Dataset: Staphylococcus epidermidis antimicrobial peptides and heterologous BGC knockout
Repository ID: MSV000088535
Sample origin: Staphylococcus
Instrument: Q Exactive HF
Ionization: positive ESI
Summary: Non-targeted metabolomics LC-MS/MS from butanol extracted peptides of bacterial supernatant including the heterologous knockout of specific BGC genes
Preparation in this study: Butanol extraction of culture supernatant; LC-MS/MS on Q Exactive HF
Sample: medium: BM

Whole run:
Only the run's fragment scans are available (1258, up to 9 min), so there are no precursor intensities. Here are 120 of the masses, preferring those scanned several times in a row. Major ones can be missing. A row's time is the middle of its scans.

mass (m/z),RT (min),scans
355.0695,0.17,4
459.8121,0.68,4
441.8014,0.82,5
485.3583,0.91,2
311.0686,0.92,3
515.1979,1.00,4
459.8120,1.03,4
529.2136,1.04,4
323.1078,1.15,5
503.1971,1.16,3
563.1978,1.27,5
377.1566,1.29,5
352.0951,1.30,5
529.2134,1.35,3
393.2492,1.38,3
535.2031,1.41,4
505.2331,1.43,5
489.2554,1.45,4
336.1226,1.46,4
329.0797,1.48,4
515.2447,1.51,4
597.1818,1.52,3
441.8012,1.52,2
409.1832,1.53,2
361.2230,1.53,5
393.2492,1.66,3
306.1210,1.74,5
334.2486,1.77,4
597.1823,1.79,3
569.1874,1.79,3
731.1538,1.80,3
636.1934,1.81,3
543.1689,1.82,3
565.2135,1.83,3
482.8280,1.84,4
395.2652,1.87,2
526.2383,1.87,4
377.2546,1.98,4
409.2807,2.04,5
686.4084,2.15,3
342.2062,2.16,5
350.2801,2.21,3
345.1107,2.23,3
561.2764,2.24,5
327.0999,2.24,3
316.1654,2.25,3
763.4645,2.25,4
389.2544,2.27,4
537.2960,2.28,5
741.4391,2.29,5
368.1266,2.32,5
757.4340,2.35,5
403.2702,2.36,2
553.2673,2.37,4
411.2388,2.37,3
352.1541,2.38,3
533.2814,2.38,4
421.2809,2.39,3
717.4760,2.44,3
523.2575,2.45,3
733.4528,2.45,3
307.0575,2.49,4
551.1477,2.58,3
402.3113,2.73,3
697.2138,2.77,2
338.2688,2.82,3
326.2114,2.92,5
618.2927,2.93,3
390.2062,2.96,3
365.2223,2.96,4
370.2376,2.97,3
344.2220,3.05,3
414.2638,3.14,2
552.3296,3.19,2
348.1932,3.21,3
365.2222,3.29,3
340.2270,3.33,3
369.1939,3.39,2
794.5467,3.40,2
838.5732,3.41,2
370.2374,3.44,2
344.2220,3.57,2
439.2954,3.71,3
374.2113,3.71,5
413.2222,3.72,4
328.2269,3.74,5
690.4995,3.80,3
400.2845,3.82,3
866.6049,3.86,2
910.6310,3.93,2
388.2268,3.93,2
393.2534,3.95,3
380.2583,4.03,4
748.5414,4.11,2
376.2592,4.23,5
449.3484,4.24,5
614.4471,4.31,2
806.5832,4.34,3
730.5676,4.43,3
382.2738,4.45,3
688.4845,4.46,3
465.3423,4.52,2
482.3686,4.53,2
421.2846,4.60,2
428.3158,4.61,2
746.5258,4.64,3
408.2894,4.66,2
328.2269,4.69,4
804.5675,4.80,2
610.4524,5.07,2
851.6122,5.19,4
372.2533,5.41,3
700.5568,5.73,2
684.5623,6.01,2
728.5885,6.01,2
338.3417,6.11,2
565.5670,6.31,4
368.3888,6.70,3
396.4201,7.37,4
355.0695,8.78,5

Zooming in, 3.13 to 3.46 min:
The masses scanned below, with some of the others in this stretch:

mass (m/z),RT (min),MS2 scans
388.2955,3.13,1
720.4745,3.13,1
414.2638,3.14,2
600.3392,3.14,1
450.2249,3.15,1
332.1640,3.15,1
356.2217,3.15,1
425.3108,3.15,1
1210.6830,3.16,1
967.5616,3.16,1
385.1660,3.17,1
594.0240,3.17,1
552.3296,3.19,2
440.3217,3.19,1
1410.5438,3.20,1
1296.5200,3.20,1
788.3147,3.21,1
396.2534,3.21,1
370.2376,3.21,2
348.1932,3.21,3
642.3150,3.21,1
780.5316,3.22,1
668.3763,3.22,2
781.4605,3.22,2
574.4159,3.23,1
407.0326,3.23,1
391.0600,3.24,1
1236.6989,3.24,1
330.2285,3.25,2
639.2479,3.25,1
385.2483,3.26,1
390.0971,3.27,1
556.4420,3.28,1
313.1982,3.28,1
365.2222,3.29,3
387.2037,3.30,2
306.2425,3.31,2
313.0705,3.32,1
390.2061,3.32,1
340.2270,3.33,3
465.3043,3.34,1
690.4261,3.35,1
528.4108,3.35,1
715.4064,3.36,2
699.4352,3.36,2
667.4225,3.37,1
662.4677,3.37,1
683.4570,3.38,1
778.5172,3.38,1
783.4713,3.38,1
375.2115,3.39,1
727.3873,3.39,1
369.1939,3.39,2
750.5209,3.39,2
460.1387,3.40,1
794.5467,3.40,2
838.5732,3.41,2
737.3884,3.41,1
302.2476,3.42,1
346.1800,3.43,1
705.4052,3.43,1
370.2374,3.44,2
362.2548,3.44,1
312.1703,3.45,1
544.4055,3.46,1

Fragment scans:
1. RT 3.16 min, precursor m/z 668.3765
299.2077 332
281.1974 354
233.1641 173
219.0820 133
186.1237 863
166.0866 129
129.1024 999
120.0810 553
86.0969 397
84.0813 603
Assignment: Likely formula C34H49N7O7 ([M+H]+, ion C34H50N7O7+). Estimated probability 1.00. Class: Polypeptides.
Fragment ions:
- m/z 84.0813 C5H10N+
- m/z 86.0969 C5H12N+
- m/z 120.0810 C8H10N+
- m/z 129.1024 C6H13N2O+
- m/z 166.0866 C9H12NO2+
- m/z 186.1237 C8H16N3O2+
- m/z 219.0820 C16H11O+
- m/z 233.1641 C12H19N5+•
- m/z 299.2077 C14H27N4O3+

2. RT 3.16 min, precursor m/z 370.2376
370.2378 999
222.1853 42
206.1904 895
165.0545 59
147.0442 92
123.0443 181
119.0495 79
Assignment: Ion formula C23H32NO3+; adduct and structure open. Estimated probability 0.99.
Fragment ions:
- m/z 119.0495 C8H7O+
- m/z 123.0443 C7H7O2+
- m/z 147.0442 C9H7O2+
- m/z 165.0545 C9H9O3+
- m/z 206.1904 C14H24N+
- m/z 222.1853 C14H24NO+
- m/z 370.2378 precursor

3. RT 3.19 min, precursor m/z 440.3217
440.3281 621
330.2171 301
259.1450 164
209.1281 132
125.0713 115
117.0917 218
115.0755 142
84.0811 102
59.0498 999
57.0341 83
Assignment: Low-mass fragments fit 125.0713 C6H9N2O+, 117.0917 C6H13O2+, 115.0755 C6H11O2+, 84.0811 C5H10N+, 57.0341 C3H5O+. Formula: undetermined. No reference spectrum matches.

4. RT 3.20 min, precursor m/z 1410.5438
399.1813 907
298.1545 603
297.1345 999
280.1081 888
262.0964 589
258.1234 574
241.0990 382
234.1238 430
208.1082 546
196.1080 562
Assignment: Formula: undetermined. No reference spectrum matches.

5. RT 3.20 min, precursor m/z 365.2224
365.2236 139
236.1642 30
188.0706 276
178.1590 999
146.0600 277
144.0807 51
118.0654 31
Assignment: Ion formula C23H29N2O2+; adduct and structure open. Estimated probability 0.97.
Fragment ions:
- m/z 144.0807 C10H10N+
- m/z 146.0600 C9H8NO+
- m/z 178.1590 C12H20N+
- m/z 188.0706 C11H10NO2+
- m/z 365.2236 precursor

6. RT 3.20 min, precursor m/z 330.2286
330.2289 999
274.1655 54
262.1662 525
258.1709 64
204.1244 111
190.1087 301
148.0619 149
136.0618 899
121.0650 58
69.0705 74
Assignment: Precursor loses C5H8 to 262.1662. Low-mass fragments fit 148.0619 C6H6N5+, 136.0618 C5H6N5+, 121.0650 C8H9O+, 69.0705 C5H9+. Commonly read as 136.0618 (protonated adenine), though other structures fit. Formula candidates: C18H28N5O+ 0.34. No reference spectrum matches.

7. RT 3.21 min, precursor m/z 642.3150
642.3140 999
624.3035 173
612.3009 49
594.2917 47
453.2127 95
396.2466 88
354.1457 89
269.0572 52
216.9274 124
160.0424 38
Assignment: Formula: undetermined. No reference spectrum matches.

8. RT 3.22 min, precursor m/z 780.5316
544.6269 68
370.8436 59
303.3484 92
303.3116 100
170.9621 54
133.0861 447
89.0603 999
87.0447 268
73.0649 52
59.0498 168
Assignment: Low-mass fragments fit 133.0861 C6H13O3+, 89.0603 C4H9O2+, 87.0447 C4H7O2+, 73.0649 C4H9O+, 59.0498 C3H7O+. Commonly read as 133.0861 (polyethylene glycol unit), 89.0603 (polyethylene glycol unit), though other structures fit. Formula: undetermined. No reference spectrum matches.

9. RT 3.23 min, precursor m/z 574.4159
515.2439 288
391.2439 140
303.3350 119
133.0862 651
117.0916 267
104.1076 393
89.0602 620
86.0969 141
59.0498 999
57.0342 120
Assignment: Ion formula C27H60NO11+; adduct and structure open. Estimated probability 0.96. Class: Organooxygen compounds.
Fragment ions:
- m/z 57.0342 C3H5O+
- m/z 59.0498 C3H7O+
- m/z 89.0602 C4H9O2+
- m/z 117.0916 C6H13O2+
- m/z 133.0862 C6H13O3+

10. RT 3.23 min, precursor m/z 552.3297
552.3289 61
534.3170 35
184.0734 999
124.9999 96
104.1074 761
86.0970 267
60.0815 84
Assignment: A weak lead: LPC 18:2;O2, C26H50NO9P, [M+H]+. Estimated probability 0.91.
Fragment ions:
- m/z 60.0815 C3H10N+
- m/z 86.0970 C5H12N+
- m/z 104.1074 C5H14NO+
- m/z 124.9999 C2H6O4P+
- m/z 184.0734 C5H15NO4P+
- m/z 552.3289 precursor

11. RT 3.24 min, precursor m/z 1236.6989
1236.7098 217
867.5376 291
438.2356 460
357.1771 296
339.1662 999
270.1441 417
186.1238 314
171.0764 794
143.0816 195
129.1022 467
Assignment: Best ion formula, uncertain: C60H94N13O15+. Estimated probability 0.84.
Fragment ions:
- m/z 129.1022 C6H13N2O+
- m/z 143.0816 C6H11N2O2+
- m/z 171.0764 C7H11N2O3+
- m/z 186.1238 C8H16N3O2+
- m/z 270.1441 C10H18N6O3+•
- m/z 1236.7098 precursor

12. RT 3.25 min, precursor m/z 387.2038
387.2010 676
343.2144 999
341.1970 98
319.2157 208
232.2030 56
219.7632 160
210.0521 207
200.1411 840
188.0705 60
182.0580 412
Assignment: Precursor loses CO2 to 343.2144. Formula candidates: C18H32N2O5P+ 0.09. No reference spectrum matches.

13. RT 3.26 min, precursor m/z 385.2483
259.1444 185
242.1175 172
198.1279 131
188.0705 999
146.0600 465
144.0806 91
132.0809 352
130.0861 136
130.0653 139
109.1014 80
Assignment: Likely formula C23H32N2O3 ([M+H]+, ion C23H33N2O3+). Estimated probability 0.87.
Fragment ions:
- m/z 109.1014 C8H13+
- m/z 130.0653 C9H8N+
- m/z 130.0861 C6H12NO2+
- m/z 132.0809 C9H10N+
- m/z 144.0806 C10H10N+
- m/z 146.0600 C9H8NO+
- m/z 188.0705 C11H10NO2+
- m/z 198.1279 C14H16N+
- m/z 242.1175 C15H16NO2+
- m/z 259.1444 C15H19N2O2+

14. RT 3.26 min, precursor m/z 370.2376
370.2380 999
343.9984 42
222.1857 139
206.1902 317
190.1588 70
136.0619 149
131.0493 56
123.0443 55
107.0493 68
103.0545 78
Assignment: Ion formula C23H32NO3+; adduct and structure open. Estimated probability 0.99.
Fragment ions:
- m/z 103.0545 C8H7+
- m/z 107.0493 C7H7O+
- m/z 123.0443 C7H7O2+
- m/z 131.0493 C9H7O+
- m/z 190.1588 C13H20N+
- m/z 206.1902 C14H24N+
- m/z 222.1857 C14H24NO+
- m/z 370.2380 precursor

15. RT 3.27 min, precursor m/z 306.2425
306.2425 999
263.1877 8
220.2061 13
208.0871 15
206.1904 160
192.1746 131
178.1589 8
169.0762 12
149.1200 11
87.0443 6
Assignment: Ion formula C19H32NO2+; adduct and structure open. Estimated probability 1.00.
Fragment ions:
- m/z 178.1589 C12H20N+
- m/z 192.1746 C13H22N+
- m/z 206.1904 C14H24N+
- m/z 220.2061 C15H26N+ (C4H6O2 lost)
- m/z 306.2425 precursor

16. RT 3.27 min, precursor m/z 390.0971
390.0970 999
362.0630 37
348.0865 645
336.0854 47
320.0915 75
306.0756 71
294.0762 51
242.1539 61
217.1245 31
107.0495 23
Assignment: Best ion formula, uncertain: C22H16NO6+.

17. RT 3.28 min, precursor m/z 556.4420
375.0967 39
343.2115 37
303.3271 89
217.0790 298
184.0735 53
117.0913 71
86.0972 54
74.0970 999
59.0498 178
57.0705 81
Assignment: Low-mass fragments fit 117.0913 C6H13O2+, 74.0970 C4H12N+, 57.0705 C4H9+. Formula: undetermined. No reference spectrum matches.

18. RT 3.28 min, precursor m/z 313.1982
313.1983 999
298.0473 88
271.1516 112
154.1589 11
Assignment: Best ion formula, uncertain: C15H30NaO5+. Estimated probability 0.54.
Fragment ions:
- m/z 271.1516 C12H24NaO5+ (C3H6 lost)
- m/z 313.1983 precursor

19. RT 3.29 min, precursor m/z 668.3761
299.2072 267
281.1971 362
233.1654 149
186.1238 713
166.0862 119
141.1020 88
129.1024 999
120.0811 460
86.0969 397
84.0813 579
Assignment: Likely formula C34H49N7O7 ([M+H]+, ion C34H50N7O7+). Estimated probability 1.00. Class: Polypeptides.
Fragment ions:
- m/z 84.0813 C5H10N+
- m/z 86.0969 C5H12N+
- m/z 120.0811 C8H10N+
- m/z 129.1024 C6H13N2O+
- m/z 141.1020 C7H13N2O+
- m/z 166.0862 C9H12NO2+
- m/z 186.1238 C8H16N3O2+
- m/z 233.1654 C14H21N2O+
- m/z 299.2072 C12H25N7O2+•

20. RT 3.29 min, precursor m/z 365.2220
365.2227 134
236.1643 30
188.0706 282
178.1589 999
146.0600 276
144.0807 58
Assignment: Ion formula C23H29N2O2+; adduct and structure open. Estimated probability 0.97.
Fragment ions:
- m/z 144.0807 C10H10N+
- m/z 146.0600 C9H8NO+
- m/z 178.1589 C12H20N+
- m/z 188.0706 C11H10NO2+
- m/z 365.2227 precursor

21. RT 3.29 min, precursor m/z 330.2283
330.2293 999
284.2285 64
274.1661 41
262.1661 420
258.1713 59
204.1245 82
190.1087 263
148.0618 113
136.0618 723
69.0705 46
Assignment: Precursor loses C5H8 to 262.1661. Low-mass fragments fit 148.0618 C6H6N5+, 136.0618 C5H6N5+, 69.0705 C5H9+. Commonly read as 136.0618 (protonated adenine), though other structures fit. Formula: undetermined. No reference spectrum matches.

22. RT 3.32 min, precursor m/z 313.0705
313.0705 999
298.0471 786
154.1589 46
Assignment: Likely formula C17H12O6 ([M+H]+, ion C17H13O6+). Estimated probability 0.94.
Fragment ions:
- m/z 298.0471 C16H10O6+•
- m/z 313.0705 precursor

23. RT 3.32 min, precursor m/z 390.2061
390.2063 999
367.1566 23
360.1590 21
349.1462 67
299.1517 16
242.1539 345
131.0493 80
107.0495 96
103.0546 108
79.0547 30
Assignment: Best ion formula, uncertain: C25H28NO3+. Estimated probability 0.75.
Fragment ions:
- m/z 79.0547 C6H7+
- m/z 103.0546 C8H7+
- m/z 107.0495 C7H7O+
- m/z 131.0493 C9H7O+
- m/z 242.1539 C16H20NO+
- m/z 390.2063 precursor

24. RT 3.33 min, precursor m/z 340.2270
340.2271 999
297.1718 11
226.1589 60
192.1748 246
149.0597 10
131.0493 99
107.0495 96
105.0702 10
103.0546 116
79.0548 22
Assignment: Best ion formula, uncertain: C22H30NO2+. Estimated probability 0.85.
Fragment ions:
- m/z 79.0548 C6H7+
- m/z 103.0546 C8H7+
- m/z 105.0702 C8H9+
- m/z 107.0495 C7H7O+
- m/z 131.0493 C9H7O+
- m/z 149.0597 C9H9O2+
- m/z 192.1748 C13H22N+
- m/z 226.1589 C16H20N+
- m/z 340.2271 precursor

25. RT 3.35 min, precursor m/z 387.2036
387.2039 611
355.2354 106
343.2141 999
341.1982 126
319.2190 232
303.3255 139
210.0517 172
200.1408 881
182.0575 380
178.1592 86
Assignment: Ion formula C23H28N2NaO2+; adduct and structure open. This ion alone may not settle the call.

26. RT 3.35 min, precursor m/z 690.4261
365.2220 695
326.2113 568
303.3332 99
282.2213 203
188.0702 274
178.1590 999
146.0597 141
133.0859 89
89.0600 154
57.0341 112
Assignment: Low-mass fragments fit 133.0859 C6H13O3+, 89.0600 C4H9O2+, 57.0341 C3H5O+. Commonly read as 89.0600 (polyethylene glycol unit), though other structures fit. Formula: undetermined. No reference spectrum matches.

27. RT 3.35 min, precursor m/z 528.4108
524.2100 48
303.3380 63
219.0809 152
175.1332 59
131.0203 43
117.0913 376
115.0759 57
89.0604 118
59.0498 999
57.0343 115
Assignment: Best ion formula, uncertain: C26H58NO9+. Estimated probability 0.57.
Fragment ions:
- m/z 57.0343 C3H5O+
- m/z 59.0498 C3H7O+
- m/z 89.0604 C4H9O2+
- m/z 115.0759 C6H11O2+
- m/z 117.0913 C6H13O2+
- m/z 175.1332 C9H19O3+

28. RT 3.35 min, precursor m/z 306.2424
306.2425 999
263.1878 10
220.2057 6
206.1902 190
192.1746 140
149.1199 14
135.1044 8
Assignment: Ion formula C19H32NO2+; adduct and structure open. Estimated probability 1.00.
Fragment ions:
- m/z 192.1746 C13H22N+
- m/z 206.1902 C14H24N+
- m/z 306.2425 precursor

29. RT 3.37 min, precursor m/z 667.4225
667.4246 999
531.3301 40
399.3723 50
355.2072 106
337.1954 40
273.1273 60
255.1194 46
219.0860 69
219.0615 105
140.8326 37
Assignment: Best ion formula, uncertain: C31H64NaO13+. This ion alone may not settle the call.

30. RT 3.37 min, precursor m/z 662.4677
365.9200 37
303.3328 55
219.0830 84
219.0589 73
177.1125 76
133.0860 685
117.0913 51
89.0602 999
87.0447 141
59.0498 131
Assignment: Likely formula C31H64O13 ([M+NH4]+, ion C31H68NO13+). Estimated probability 0.72.
Fragment ions:
- m/z 59.0498 C3H7O+
- m/z 87.0447 C4H7O2+
- m/z 89.0602 C4H9O2+
- m/z 117.0913 C6H13O2+
- m/z 133.0860 C6H13O3+
- m/z 177.1125 C8H17O4+
Structure candidates for C31H64O13 [M+NH4]+, most likely first:
- CCCCCCCOCCOCCOCCOCCOCCOCCOCCOCCOCCOCCOCCOCCO 19%
- CC(CO)OCC(C)OCC(C)OCC(C)OCC(C)OCC(C)OCC(C)OCCOCCOCCOCCOCCO (in silico) 7%
- none of these 74%

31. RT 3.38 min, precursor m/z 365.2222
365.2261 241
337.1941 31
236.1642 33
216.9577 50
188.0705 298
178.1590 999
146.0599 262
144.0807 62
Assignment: Ion formula C23H29N2O2+; adduct and structure open. Estimated probability 0.97.
Fragment ions:
- m/z 144.0807 C10H10N+
- m/z 146.0599 C9H8NO+
- m/z 178.1590 C12H20N+
- m/z 188.0705 C11H10NO2+
- m/z 365.2261 precursor

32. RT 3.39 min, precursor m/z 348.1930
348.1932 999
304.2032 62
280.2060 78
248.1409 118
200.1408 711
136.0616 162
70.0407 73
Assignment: Best ion formula, uncertain: C21H27NNaO2+. Estimated probability 0.54.
Fragment ions:
- m/z 200.1408 C12H19NNa+
- m/z 248.1409 C16H19NNa+
- m/z 280.2060 C20H26N+ (CHNaO2 lost)
- m/z 348.1932 precursor
Structure candidates for C21H27NO2 [M+Na]+, most likely first:
- 2-[2-(4-tert-butylphenyl)ethylamino]-3-phenylpropanoic acid, CC(C)(C)c1ccc(CCNC(Cc2ccccc2)C(=O)O)cc1 15%
- CC(C)c1ccc(CCCNC(Cc2ccccc2)C(=O)O)cc1 (in silico) 5%
- none of these 80%

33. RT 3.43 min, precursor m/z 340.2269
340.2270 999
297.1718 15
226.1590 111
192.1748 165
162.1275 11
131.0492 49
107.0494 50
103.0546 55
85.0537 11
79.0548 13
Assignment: Best ion formula, uncertain: C22H30NO2+. Estimated probability 0.85.
Fragment ions:
- m/z 79.0548 C6H7+
- m/z 103.0546 C8H7+
- m/z 107.0494 C7H7O+
- m/z 131.0492 C9H7O+
- m/z 162.1275 C11H16N+
- m/z 192.1748 C13H22N+
- m/z 226.1590 C16H20N+
- m/z 340.2270 precursor

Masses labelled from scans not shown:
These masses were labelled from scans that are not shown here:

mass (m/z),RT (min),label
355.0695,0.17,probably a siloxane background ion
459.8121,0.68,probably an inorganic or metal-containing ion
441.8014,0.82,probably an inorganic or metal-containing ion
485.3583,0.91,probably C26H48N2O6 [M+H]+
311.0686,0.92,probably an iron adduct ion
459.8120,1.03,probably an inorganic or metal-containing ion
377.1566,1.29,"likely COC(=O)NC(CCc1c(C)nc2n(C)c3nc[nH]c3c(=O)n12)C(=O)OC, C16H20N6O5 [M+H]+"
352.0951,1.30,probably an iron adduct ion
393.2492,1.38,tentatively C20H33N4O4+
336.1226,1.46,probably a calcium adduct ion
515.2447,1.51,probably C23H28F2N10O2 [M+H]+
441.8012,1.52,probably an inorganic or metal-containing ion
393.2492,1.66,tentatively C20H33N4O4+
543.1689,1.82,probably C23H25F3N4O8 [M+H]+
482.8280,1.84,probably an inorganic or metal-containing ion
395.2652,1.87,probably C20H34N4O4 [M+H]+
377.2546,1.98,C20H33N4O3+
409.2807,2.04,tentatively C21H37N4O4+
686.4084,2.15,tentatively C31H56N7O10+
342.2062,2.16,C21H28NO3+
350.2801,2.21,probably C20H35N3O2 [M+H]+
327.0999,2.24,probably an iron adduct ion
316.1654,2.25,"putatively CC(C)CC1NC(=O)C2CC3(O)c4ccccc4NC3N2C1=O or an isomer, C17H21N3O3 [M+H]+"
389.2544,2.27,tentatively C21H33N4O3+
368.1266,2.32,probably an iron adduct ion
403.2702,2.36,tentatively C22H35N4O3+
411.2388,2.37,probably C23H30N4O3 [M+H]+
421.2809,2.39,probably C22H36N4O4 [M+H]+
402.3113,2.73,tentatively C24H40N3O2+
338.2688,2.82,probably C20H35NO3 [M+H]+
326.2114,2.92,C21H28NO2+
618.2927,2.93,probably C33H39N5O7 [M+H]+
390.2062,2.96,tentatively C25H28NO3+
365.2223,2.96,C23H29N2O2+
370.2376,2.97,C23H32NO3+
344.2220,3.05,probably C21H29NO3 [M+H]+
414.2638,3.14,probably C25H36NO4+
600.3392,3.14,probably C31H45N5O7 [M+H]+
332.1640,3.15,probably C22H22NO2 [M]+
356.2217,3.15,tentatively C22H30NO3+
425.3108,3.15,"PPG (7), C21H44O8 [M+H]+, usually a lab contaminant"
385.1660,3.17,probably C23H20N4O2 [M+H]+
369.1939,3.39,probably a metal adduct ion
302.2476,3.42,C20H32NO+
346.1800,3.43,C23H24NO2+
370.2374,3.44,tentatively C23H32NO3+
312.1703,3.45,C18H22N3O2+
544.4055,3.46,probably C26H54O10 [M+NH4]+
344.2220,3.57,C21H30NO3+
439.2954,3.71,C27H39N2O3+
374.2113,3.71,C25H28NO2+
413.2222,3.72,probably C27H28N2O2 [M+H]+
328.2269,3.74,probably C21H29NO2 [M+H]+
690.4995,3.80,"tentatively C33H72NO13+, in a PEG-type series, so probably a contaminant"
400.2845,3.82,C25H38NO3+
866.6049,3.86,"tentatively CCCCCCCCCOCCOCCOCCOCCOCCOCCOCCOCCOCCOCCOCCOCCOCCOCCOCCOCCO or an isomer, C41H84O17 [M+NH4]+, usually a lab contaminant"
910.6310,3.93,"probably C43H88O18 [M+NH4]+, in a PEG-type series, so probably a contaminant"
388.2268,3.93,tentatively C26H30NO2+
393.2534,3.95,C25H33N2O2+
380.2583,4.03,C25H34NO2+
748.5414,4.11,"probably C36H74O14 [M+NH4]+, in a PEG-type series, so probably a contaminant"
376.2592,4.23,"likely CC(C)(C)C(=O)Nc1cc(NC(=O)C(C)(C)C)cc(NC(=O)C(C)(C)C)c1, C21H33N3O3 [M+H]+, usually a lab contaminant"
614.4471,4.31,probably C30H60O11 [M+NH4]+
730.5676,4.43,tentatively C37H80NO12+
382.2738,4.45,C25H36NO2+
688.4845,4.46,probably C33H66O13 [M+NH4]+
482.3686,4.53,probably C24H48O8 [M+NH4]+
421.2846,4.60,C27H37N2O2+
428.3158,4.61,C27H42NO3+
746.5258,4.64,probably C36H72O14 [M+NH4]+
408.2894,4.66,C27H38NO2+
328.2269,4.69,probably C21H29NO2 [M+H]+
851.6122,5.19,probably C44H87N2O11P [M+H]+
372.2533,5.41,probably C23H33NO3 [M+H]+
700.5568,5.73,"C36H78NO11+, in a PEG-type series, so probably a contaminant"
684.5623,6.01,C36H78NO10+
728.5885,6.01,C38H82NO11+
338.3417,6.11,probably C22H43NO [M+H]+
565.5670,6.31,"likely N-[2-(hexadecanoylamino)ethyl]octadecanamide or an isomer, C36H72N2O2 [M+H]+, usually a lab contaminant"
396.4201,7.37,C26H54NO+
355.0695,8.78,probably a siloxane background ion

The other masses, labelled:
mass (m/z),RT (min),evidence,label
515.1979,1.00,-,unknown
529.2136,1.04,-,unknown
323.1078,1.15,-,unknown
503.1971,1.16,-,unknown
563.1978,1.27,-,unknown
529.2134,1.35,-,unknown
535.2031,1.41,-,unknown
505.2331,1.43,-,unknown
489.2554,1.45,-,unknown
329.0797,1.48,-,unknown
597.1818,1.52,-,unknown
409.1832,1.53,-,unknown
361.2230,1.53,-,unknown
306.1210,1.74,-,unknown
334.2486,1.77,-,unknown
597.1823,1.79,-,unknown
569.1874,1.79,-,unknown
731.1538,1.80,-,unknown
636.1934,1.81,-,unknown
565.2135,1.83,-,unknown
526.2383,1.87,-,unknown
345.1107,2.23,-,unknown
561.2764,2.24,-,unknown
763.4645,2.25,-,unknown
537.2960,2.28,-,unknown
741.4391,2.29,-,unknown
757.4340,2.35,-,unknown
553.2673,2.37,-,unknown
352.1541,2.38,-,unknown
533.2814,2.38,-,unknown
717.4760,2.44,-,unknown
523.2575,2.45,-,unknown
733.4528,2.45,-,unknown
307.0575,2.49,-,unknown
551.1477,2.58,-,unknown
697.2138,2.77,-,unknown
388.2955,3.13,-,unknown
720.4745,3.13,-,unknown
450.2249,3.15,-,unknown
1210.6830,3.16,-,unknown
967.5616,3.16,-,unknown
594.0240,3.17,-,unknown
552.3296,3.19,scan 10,"tentatively LPC 18:2;O2, C26H50NO9P [M+H]+"
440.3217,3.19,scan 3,unknown
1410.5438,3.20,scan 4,unknown
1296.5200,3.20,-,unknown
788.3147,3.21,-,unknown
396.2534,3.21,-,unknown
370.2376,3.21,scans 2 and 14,C23H32NO3+
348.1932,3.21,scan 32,tentatively C21H27NNaO2+
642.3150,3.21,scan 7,unknown
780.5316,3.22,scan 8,unknown
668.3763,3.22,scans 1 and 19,probably C34H49N7O7 [M+H]+
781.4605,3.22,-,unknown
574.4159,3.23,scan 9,C27H60NO11+
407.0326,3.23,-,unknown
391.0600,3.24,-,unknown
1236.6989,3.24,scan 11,tentatively C60H94N13O15+
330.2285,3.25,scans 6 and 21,unknown
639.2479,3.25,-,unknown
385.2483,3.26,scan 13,probably C23H32N2O3 [M+H]+
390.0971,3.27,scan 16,tentatively C22H16NO6+
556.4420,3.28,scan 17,unknown
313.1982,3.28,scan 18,tentatively C15H30NaO5+
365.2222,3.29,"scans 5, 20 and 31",C23H29N2O2+
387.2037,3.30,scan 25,probably C23H28N2NaO2+
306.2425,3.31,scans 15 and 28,C19H32NO2+
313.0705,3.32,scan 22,probably C17H12O6 [M+H]+
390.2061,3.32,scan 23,tentatively C25H28NO3+
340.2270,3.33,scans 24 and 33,tentatively C22H30NO2+
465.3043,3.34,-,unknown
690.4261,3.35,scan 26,unknown
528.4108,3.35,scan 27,tentatively C26H58NO9+
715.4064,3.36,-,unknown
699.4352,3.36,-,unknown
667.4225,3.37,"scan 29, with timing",probably [M+Na]+ of the molecule that gives 662.4677 (C31H64O13)
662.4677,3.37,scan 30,probably C31H64O13 [M+NH4]+
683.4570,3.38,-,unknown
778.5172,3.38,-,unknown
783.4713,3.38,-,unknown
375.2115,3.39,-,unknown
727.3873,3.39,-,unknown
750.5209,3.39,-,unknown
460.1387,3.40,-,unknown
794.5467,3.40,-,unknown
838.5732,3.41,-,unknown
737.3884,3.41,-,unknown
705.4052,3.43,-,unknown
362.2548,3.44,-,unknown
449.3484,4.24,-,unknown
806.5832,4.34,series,"likely a PEG-type polymer or detergent, one of a series with steps of C2H4O"
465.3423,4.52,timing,probably [M+H]+ of the molecule that gives 482.3686 (C24H48O8)
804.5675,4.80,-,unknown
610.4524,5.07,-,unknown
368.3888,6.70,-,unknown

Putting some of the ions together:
- At 3.37 min, 2 masses probably come from one molecule, C31H64O13: 662.4677 [M+NH4]+ and 667.4225 [M+Na]+.
- At 4.53 min, 2 masses probably come from one molecule, C24H48O8: 482.3686 [M+NH4]+ and 465.3423 [M+H]+.